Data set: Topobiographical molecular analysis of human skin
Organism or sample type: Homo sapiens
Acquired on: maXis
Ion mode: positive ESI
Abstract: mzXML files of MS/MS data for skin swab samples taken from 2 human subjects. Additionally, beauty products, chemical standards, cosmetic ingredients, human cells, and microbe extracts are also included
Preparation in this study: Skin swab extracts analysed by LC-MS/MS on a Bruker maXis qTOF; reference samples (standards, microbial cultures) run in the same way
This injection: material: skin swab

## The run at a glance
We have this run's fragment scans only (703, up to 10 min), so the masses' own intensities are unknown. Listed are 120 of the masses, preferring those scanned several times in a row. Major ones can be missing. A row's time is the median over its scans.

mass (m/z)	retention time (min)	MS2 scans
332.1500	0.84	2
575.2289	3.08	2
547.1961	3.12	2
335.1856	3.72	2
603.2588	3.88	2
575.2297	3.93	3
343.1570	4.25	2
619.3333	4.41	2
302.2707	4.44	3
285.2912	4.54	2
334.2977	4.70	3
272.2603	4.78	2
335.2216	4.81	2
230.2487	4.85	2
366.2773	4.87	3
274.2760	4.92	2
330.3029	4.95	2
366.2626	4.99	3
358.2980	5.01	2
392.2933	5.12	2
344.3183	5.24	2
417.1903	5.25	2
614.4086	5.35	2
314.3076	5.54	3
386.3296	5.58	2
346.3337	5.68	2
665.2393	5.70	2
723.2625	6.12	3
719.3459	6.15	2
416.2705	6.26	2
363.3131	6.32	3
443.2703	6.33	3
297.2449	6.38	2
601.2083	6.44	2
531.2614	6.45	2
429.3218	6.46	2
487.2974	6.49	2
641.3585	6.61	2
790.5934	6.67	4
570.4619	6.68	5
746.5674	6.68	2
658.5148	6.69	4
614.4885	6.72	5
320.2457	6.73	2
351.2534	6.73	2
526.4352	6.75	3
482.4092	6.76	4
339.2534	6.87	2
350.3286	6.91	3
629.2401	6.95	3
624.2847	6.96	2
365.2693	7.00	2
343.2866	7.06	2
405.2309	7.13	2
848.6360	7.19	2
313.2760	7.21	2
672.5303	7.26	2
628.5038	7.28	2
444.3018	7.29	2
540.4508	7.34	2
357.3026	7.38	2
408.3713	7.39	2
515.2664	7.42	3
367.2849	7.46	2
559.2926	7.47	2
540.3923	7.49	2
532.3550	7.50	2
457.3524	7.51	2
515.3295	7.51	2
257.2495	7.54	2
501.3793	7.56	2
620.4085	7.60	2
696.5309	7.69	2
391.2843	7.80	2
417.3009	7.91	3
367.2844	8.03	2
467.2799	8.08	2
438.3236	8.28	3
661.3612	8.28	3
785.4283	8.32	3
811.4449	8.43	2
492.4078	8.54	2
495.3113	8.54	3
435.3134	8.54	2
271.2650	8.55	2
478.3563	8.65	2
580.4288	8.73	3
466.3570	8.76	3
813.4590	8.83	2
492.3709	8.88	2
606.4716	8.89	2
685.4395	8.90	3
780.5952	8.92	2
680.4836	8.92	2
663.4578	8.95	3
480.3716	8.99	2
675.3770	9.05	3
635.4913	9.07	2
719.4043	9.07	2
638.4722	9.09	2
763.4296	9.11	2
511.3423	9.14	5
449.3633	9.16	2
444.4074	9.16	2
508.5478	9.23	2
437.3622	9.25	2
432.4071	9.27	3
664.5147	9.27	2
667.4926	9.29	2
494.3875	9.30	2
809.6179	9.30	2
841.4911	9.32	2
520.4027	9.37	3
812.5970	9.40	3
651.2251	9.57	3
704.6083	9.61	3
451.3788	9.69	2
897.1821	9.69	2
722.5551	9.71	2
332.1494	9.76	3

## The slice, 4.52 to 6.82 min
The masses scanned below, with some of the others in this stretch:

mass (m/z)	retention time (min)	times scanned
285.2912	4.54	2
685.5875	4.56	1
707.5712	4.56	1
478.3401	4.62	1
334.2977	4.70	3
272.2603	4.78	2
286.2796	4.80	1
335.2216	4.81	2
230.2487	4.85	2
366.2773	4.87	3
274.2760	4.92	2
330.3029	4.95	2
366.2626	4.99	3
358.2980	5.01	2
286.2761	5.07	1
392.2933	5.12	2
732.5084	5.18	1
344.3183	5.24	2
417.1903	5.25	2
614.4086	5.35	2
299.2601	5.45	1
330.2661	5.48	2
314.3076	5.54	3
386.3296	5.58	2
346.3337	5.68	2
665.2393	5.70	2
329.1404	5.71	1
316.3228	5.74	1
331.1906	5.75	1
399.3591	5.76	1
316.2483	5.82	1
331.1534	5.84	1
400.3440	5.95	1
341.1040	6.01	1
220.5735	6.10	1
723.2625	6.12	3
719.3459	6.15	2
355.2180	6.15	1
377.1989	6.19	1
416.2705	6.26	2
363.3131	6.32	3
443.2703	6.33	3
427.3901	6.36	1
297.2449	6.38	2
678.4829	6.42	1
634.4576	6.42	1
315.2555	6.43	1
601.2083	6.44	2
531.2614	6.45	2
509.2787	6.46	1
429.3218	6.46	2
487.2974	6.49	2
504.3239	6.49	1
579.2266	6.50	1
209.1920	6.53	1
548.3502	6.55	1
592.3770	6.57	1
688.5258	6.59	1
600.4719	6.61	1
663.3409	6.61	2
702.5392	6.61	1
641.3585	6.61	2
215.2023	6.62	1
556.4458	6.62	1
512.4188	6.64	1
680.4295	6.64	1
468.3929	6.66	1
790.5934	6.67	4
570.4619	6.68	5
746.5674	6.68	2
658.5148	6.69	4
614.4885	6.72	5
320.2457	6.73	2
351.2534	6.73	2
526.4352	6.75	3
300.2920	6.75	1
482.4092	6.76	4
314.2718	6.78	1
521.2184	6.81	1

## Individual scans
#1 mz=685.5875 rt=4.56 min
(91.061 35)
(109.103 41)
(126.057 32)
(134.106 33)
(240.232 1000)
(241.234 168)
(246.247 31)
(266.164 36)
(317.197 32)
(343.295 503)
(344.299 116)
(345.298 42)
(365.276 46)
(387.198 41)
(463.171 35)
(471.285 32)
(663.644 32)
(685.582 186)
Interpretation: Composition C38H77N4O6+; not identified further.
Annotated peaks:
  240.232 = C15H30NO+
  685.582 = precursor

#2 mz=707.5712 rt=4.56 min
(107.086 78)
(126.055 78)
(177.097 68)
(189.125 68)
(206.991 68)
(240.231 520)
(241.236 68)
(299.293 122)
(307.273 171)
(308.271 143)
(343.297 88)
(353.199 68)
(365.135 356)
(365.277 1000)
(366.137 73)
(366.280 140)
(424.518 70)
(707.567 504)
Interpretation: [2M+Na]+ of C19H38N2O3; a weak lead is Lauramidopropyl betaine, CCCCCCCCCCCC(=O)NCCC[N+](C)(C)CC(=O)[O-] or something close to it. Another ion of the same compound would help confirm this.
Annotated peaks:
  107.086 = C8H11+
  126.055 = C6H8NO2+
  177.097 = C5H13N4O3+
  240.231 = C15H30NO+
  299.293 = C19H39O2+
  308.271 = C18H34N3O+
  707.567 = precursor

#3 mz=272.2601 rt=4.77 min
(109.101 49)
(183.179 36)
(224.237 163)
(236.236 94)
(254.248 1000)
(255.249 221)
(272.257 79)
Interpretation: Ion C16H34NO2+, likely [M+H]+ of C16H33NO2; structure open.
Annotated peaks:
  109.101 = C8H13+
  224.237 = C15H30N+
  236.236 = C16H30N+
  254.248 = C16H32NO+
  272.257 = precursor

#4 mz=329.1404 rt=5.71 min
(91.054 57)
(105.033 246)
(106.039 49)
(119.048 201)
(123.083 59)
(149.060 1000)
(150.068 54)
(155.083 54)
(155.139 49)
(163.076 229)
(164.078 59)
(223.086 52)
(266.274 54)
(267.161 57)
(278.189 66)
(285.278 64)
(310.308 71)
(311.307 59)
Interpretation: Ion C19H21O5+, likely [M+H]+ of C19H20O5; structure open.
Annotated peaks:
  91.054 = C7H7+
  105.033 = C7H5O+
  119.048 = C8H7O+
  149.060 = C9H9O2+
  155.083 = C12H11+
  163.076 = C10H11O2+

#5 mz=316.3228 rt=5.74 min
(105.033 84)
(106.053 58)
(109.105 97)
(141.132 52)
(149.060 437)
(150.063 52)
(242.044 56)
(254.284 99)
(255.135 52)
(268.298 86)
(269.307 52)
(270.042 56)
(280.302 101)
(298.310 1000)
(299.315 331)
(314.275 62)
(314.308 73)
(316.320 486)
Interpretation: Ion C19H42NO2+, likely [M+H]+ of C19H41NO2; structure open.
Annotated peaks:
  254.284 = C17H36N+
  268.298 = C18H38N+
  298.310 = C19H40NO+
  316.320 = precursor
Ranked candidates for C19H41NO2 [M+H]+:
  3-aminononadecane-2,4-diol, CCCCCCCCCCCCCCCC(O)C(N)C(C)O, p=0.15
  none of these, p=0.85

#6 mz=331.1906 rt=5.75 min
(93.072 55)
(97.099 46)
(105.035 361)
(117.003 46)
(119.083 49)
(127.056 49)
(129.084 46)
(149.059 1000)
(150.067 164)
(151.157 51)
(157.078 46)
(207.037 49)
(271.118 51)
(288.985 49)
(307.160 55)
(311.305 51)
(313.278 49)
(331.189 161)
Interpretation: Tentative composition C18H28NaO4+. This scan alone may not settle the call.
Annotated peaks:
  97.099 = C7H13+
  105.035 = C7H5O+
  149.059 = C9H9O2+
  331.189 = precursor
Ranked candidates for C18H28O4 [M+Na]+:
  2-(2-heptoxyethoxy)ethyl benzoate, CCCCCCCOCCOCCOC(=O)c1ccccc1, p=0.20
  none of these, p=0.80

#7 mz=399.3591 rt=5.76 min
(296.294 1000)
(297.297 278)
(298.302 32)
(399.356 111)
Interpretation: Likely pendecamaine, CCCCCCCCCCCCCCCC(=O)NCCC[N+](C)(C)CC(=O)[O-] or a close isomer (C23H46N2O3, [M+H]+). Class: Carboxylic acids and derivatives.
Annotated peaks:
  296.294 = C19H38NO+
  399.356 = precursor

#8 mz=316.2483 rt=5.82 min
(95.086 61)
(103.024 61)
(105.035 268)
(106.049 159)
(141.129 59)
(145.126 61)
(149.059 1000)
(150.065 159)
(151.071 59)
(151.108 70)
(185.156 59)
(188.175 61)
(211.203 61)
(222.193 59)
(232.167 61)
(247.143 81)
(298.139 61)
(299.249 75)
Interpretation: Tentative composition C17H34NO4+.
Annotated peaks:
  95.086 = C7H11+
  105.035 = C7H5O+
  106.049 = C3H8NO3+
  149.059 = C9H9O2+
  211.203 = C14H27O+
  232.167 = C15H22NO+

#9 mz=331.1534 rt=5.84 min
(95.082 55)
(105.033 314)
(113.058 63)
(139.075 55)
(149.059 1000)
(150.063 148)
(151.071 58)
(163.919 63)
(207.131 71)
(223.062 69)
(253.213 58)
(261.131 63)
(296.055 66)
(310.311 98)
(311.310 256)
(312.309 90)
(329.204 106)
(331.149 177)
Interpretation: Tentative composition C19H23O5+.
Annotated peaks:
  105.033 = C7H5O+
  113.058 = C6H9O2+
  139.075 = C8H11O2+
  149.059 = C9H9O2+
  331.149 = precursor

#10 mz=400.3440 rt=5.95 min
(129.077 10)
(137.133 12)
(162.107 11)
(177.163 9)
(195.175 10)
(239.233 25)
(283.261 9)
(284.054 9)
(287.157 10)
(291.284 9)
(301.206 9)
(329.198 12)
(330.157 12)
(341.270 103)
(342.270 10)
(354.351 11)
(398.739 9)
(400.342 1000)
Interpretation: Composition C23H46NO4+; not identified further. Class: Fatty Acyls.
Annotated peaks:
  137.133 = C10H17+
  177.163 = C13H21+
  195.175 = C13H23O+
  283.261 = C18H35O2+
  341.270 = C20H37O4+
  400.342 = precursor

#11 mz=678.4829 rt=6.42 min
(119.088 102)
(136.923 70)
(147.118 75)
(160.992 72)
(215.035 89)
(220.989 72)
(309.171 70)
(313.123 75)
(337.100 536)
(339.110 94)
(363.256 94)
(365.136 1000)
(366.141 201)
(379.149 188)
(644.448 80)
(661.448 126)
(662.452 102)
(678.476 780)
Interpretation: Tentative composition C35H68NO11+. This scan alone may not settle the call.

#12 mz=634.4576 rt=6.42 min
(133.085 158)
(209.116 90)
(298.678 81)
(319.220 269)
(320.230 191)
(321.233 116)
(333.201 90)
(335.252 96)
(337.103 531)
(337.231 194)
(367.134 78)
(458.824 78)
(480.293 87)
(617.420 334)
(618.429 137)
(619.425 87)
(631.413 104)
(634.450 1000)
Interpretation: Tentative composition C33H64NO10+. This scan alone may not settle the call.

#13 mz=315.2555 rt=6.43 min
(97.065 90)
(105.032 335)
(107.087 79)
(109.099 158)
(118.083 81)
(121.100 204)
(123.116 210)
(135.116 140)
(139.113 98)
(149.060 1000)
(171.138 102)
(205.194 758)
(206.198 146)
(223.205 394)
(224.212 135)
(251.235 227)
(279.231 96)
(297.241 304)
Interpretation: Tentative composition C18H35O4+. This scan alone may not settle the call.
Annotated peaks:
  97.065 = C6H9O+
  105.032 = C7H5O+
  107.087 = C8H11+
  109.099 = C8H13+
  121.100 = C9H13+
  123.116 = C9H15+
  135.116 = C10H15+
  171.138 = C10H19O2+
  205.194 = C15H25+
  223.205 = C15H27O+
  251.235 = C17H31O+
  279.231 = C18H31O2+
  297.241 = C18H33O3+

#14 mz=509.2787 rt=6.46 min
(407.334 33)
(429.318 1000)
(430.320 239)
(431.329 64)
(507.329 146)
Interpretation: [M+Na]+ of C22H46O9S; a weak lead is C12-alkyl-5-ethoxy-sulfate, CCCCCCCCCCCCOCCOCCOCCOCCOCCOS(=O)(=O)O or something close to it. Class: Organic sulfuric acids and derivatives. Another ion of the same compound would help confirm this.
Annotated peaks:
  429.318 = C22H46NaO6+

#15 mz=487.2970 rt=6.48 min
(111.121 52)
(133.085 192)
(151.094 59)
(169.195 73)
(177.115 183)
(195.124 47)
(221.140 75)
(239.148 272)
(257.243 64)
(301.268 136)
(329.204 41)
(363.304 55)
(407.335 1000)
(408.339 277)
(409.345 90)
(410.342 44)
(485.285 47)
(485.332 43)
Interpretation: Appears at about the same time as scan 14, and together they fit one molecule, C22H46O9S, as [M+Na]+ there and [M+H]+ here. Likely C12-alkyl-5-ethoxy-sulfate, CCCCCCCCCCCCOCCOCCOCCOCCOCCOS(=O)(=O)O or a close isomer (C22H46O9S, [M+H]+). Class: Organic sulfuric acids and derivatives.
Annotated peaks:
  133.085 = C6H13O3+
  151.094 = C6H15O4+
  169.195 = C12H25+
  257.243 = C16H33O2+
  363.304 = C20H43O5+
  407.335 = C22H47O6+

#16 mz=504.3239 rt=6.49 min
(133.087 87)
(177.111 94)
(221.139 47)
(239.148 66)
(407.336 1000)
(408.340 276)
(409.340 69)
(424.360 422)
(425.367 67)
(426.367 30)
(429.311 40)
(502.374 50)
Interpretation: Comes out with scan 15, and the two masses fit one molecule, C22H46O9S, as [M+H]+ there and [M+NH4]+ here. [M+NH4]+ of C22H46O9S; a weak lead is C12-alkyl-5-ethoxy-sulfate, CCCCCCCCCCCCOCCOCCOCCOCCOCCOS(=O)(=O)O or something close to it.
Annotated peaks:
  177.111 = C8H17O4+
  221.139 = C10H21O5+
  407.336 = C22H47O6+

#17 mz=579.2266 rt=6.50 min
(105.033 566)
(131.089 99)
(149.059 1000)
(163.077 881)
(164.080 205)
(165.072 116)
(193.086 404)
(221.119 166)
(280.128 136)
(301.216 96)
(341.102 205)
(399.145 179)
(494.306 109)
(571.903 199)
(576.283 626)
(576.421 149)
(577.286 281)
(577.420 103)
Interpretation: Tentative composition C32H35O10+. This scan alone may not settle the call.

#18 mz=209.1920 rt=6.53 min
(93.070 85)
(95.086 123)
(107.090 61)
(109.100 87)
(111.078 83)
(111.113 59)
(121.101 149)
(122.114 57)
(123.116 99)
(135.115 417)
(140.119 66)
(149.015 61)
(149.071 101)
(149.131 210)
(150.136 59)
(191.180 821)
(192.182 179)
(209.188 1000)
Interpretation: Composition C14H25O+; not identified further.
Annotated peaks:
  93.070 = C7H9+
  95.086 = C7H11+
  109.100 = C8H13+
  111.078 = C7H11O+
  121.101 = C9H13+
  123.116 = C9H15+
  135.115 = C10H15+
  149.131 = C11H17+
  191.180 = C14H23+
  209.188 = precursor

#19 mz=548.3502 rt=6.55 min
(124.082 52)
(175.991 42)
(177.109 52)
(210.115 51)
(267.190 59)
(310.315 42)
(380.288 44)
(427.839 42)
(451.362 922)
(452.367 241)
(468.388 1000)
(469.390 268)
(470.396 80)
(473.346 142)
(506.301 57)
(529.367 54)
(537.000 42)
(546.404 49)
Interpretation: Tentative composition C24H54NO10S+. This scan alone may not settle the call.

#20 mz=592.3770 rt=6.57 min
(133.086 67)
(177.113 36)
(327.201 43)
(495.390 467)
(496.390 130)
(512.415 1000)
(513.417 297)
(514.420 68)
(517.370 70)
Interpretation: Tentative composition C26H58NO11S+.

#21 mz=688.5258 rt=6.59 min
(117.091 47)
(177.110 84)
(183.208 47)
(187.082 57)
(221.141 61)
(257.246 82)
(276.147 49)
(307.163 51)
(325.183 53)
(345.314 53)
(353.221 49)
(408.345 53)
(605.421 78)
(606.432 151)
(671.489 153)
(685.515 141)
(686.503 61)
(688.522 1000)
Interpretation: Composition C34H74NO12+; not identified further. This scan alone may not settle the call.

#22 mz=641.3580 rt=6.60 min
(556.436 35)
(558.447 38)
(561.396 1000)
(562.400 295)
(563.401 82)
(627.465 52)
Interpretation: [M+Na]+ of C28H58O12S; a weak lead is CCCCCCCCCCCCOCCOCCOCCOCCOCCOCCOCCOCCOS(=O)(=O)O or something close to it. Another ion of the same compound would help confirm this.
Annotated peaks:
  561.396 = C28H58NaO9+

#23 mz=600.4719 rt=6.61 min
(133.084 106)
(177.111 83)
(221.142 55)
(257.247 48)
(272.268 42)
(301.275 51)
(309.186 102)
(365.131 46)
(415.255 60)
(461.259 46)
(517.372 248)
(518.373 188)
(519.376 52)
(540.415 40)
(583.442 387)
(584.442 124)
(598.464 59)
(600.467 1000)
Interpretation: [M+NH4]+ of C30H62O10; a weak lead is Polidocanol, CCCCCCCCCCCCOCCOCCOCCOCCOCCOCCOCCOCCOCCO or something close to it. This scan alone may not settle the call.
Annotated peaks:
  133.084 = C6H13O3+
  177.111 = C8H17O4+
  257.247 = C16H33O2+
  415.255 = C18H39O10+
  583.442 = C30H63O10+
  600.467 = precursor
Ranked candidates for C30H62O10 [M+NH4]+:
  Polidocanol, CCCCCCCCCCCCOCCOCCOCCOCCOCCOCCOCCOCCOCCO, p=0.35
  none of these, p=0.65

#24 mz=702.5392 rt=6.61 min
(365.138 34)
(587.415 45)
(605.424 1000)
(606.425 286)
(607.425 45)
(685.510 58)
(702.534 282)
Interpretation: Composition C35H76NO12+; not identified further. This scan alone may not settle the call. Some main peaks are unassigned, so the spectrum may be mixed.

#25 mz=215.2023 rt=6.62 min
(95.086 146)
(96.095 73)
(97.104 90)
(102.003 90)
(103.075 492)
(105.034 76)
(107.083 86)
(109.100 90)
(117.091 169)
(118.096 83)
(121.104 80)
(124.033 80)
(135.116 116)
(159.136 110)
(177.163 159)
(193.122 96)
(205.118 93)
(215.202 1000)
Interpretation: [M+H]+ of C13H26O2; a weak lead is Methyl laurate, CCCCCCCCCCCC(=O)OC or something close to it.

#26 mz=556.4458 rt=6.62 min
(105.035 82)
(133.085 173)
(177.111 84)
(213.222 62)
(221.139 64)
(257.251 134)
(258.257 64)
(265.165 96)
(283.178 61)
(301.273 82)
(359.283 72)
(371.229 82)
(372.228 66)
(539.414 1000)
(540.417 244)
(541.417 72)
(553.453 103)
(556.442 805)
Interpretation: [M+NH4]+ of C28H58O9; a weak lead is Octaethylene glycol monododecyl ether, CCCCCCCCCCCCOCCOCCOCCOCCOCCOCCOCCOCCO or something close to it. Class: Organooxygen compounds.
Annotated peaks:
  105.035 = C7H5O+
  133.085 = C6H13O3+
  177.111 = C8H17O4+
  213.222 = C14H29O+
  301.273 = C18H37O3+
  371.229 = C16H35O9+
  539.414 = C28H59O9+
  556.442 = precursor

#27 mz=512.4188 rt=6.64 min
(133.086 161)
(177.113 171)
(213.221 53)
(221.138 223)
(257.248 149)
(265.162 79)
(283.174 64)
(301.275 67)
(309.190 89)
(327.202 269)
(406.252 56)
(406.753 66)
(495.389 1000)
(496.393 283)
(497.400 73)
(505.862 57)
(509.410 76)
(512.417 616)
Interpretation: [M+NH4]+ of C26H54O8; a weak lead is Dodecylheptaglycol, CCCCCCCCCCCCOCCOCCOCCOCCOCCOCCOCCO or something close to it. Class: Organooxygen compounds.
Annotated peaks:
  133.086 = C6H13O3+
  177.113 = C8H17O4+
  213.221 = C14H29O+
  221.138 = C10H21O5+
  257.248 = C16H33O2+
  265.162 = C12H25O6+
  283.174 = C12H27O7+
  327.202 = C14H31O8+
  495.389 = C26H55O8+
  512.417 = precursor
Ranked candidates for C26H54O8 [M+NH4]+:
  Dodecylheptaglycol, CCCCCCCCCCCCOCCOCCOCCOCCOCCOCCOCCO, p=0.42
  none of these, p=0.58

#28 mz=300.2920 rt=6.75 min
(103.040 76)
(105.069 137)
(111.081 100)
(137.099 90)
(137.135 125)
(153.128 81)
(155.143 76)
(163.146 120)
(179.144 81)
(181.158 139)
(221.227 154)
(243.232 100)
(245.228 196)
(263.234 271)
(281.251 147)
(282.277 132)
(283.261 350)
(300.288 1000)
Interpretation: Tentative composition C18H38NO2+.

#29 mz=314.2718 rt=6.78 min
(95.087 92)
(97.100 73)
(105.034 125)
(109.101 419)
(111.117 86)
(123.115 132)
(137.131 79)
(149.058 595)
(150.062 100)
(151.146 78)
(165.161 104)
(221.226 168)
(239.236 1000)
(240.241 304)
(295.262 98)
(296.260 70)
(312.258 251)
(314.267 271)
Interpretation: Composition C18H36NO3+; not identified further.
Annotated peaks:
  95.087 = C7H11+
  97.100 = C7H13+
  105.034 = C7H5O+
  109.101 = C8H13+
  111.117 = C8H15+
  123.115 = C9H15+
  137.131 = C10H17+
  151.146 = C11H19+
  165.161 = C12H21+
  221.226 = C16H29+
  239.236 = C16H31O+
  296.260 = C18H34NO2+
  314.267 = precursor

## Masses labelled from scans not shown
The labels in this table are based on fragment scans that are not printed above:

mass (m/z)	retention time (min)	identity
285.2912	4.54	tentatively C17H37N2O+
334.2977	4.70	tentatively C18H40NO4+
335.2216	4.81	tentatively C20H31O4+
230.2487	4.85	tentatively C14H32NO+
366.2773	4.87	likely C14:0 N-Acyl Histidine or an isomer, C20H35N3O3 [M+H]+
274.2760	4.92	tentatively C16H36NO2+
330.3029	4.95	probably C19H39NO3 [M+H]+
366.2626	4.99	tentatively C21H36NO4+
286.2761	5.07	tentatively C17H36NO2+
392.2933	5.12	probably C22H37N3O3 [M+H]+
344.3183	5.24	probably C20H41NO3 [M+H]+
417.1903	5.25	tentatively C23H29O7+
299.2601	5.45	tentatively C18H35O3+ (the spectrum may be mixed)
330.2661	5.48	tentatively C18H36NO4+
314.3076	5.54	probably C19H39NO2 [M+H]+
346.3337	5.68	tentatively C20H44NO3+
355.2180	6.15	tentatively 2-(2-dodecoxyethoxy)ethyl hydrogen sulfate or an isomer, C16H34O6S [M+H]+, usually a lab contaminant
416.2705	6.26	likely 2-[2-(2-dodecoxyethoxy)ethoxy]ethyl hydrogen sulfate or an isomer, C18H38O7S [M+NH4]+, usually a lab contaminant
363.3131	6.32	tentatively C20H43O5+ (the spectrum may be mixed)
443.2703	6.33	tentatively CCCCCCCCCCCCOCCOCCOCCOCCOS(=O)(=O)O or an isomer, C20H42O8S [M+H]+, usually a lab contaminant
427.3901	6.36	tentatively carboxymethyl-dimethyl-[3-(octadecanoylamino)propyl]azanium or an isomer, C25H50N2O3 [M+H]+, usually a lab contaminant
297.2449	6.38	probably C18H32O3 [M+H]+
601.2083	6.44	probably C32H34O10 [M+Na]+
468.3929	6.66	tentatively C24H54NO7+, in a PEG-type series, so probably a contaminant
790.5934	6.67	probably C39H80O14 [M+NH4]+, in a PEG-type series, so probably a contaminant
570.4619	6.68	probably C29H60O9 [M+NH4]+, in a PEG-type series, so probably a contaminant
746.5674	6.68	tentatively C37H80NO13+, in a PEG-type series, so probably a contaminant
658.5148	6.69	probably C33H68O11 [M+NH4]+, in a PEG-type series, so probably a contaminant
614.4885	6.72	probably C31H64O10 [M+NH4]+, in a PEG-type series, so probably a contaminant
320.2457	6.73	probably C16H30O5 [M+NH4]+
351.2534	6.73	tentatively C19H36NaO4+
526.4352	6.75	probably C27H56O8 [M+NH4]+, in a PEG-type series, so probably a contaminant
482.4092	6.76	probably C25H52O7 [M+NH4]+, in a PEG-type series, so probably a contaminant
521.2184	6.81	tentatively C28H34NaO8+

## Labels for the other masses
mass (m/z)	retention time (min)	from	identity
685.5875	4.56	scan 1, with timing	probably [2M+H]+ of the molecule that gives 707.5712 (tentatively Lauramidopropyl betaine or an isomer), usually a lab contaminant
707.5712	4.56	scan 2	tentatively Lauramidopropyl betaine or an isomer, C19H38N2O3 [2M+Na]+, usually a lab contaminant
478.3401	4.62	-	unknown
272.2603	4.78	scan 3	probably C16H33NO2 [M+H]+
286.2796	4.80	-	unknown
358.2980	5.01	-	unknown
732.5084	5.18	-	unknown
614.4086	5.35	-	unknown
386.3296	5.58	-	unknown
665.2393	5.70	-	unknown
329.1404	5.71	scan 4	probably C19H20O5 [M+H]+
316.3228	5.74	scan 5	probably C19H41NO2 [M+H]+
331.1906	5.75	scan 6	tentatively C18H28NaO4+
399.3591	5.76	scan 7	likely pendecamaine or an isomer, C23H46N2O3 [M+H]+, usually a lab contaminant
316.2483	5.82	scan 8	tentatively C17H34NO4+
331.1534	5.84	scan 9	tentatively C19H23O5+
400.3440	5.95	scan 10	C23H46NO4+
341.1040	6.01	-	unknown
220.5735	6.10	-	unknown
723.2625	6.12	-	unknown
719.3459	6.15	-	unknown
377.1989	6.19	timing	probably [M+Na]+ of the molecule that gives 355.2180 (tentatively 2-(2-dodecoxyethoxy)ethyl hydrogen sulfate or an isomer), usually a lab contaminant
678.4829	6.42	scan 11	tentatively C35H68NO11+
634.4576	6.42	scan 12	tentatively C33H64NO10+
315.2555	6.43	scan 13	tentatively C18H35O4+
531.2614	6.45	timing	probably [M+2Na-H]+ of the molecule that gives 487.2974 (likely C12-alkyl-5-ethoxy-sulfate or an isomer), usually a lab contaminant
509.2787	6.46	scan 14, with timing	probably [M+Na]+ of the molecule that gives 487.2974 (likely C12-alkyl-5-ethoxy-sulfate or an isomer), usually a lab contaminant
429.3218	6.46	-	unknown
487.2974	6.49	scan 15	likely C12-alkyl-5-ethoxy-sulfate or an isomer, C22H46O9S [M+H]+, usually a lab contaminant
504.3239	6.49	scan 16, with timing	probably [M+NH4]+ of the molecule that gives 487.2974 (likely C12-alkyl-5-ethoxy-sulfate or an isomer), usually a lab contaminant
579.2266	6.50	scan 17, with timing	probably [M+H]+ of the molecule that gives 601.2083 (C32H34O10)
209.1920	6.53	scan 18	C14H25O+
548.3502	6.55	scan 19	tentatively C24H54NO10S+, in a PEG-type series, so probably a contaminant
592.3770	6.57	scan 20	tentatively C26H58NO11S+, in a PEG-type series, so probably a contaminant
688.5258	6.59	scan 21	probably C34H74NO12+
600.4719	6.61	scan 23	tentatively Polidocanol or an isomer, C30H62O10 [M+NH4]+, usually a lab contaminant
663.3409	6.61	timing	probably [M+2Na-H]+ of the molecule that gives 641.3585 (C28H58O12S), usually a lab contaminant
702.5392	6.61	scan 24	probably C35H76NO12+ (the spectrum may be mixed), in a PEG-type series, so probably a contaminant
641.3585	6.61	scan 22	tentatively CCCCCCCCCCCCOCCOCCOCCOCCOCCOCCOCCOCCOS(=O)(=O)O or an isomer, C28H58O12S [M+Na]+, usually a lab contaminant
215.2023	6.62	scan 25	tentatively Methyl laurate or an isomer, C13H26O2 [M+H]+
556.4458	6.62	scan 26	tentatively Octaethylene glycol monododecyl ether or an isomer, C28H58O9 [M+NH4]+, usually a lab contaminant
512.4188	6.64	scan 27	tentatively Dodecylheptaglycol or an isomer, C26H54O8 [M+NH4]+, usually a lab contaminant
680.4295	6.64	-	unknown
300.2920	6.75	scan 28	tentatively C18H38NO2+
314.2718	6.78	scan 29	C18H36NO3+

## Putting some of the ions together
- At 4.56 min, 2 masses probably come from one molecule, tentatively Lauramidopropyl betaine or an isomer (C19H38N2O3), usually a lab contaminant: 707.5712 [2M+Na]+ and 685.5875 [2M+H]+.
- At 6.15 min, 2 masses probably come from one molecule, tentatively 2-(2-dodecoxyethoxy)ethyl hydrogen sulfate or an isomer (C16H34O6S), usually a lab contaminant: 355.2180 [M+H]+ and 377.1989 [M+Na]+.
- At 6.44 min, 2 masses probably come from one molecule, C32H34O10: 601.2083 [M+Na]+ and 579.2266 [M+H]+.
- At 6.49 min, 4 masses probably come from one molecule, likely C12-alkyl-5-ethoxy-sulfate or an isomer (C22H46O9S), usually a lab contaminant: 487.2974 [M+H]+, 509.2787 [M+Na]+, 504.3239 [M+NH4]+ and 531.2614 [M+2Na-H]+.
- At 6.61 min, 2 masses probably come from one molecule, tentatively CCCCCCCCCCCCOCCOCCOCCOCCOCCOCCOCCOCCOS(=O)(=O)O or an isomer (C28H58O12S), usually a lab contaminant: 641.3585 [M+Na]+ and 663.3409 [M+2Na-H]+.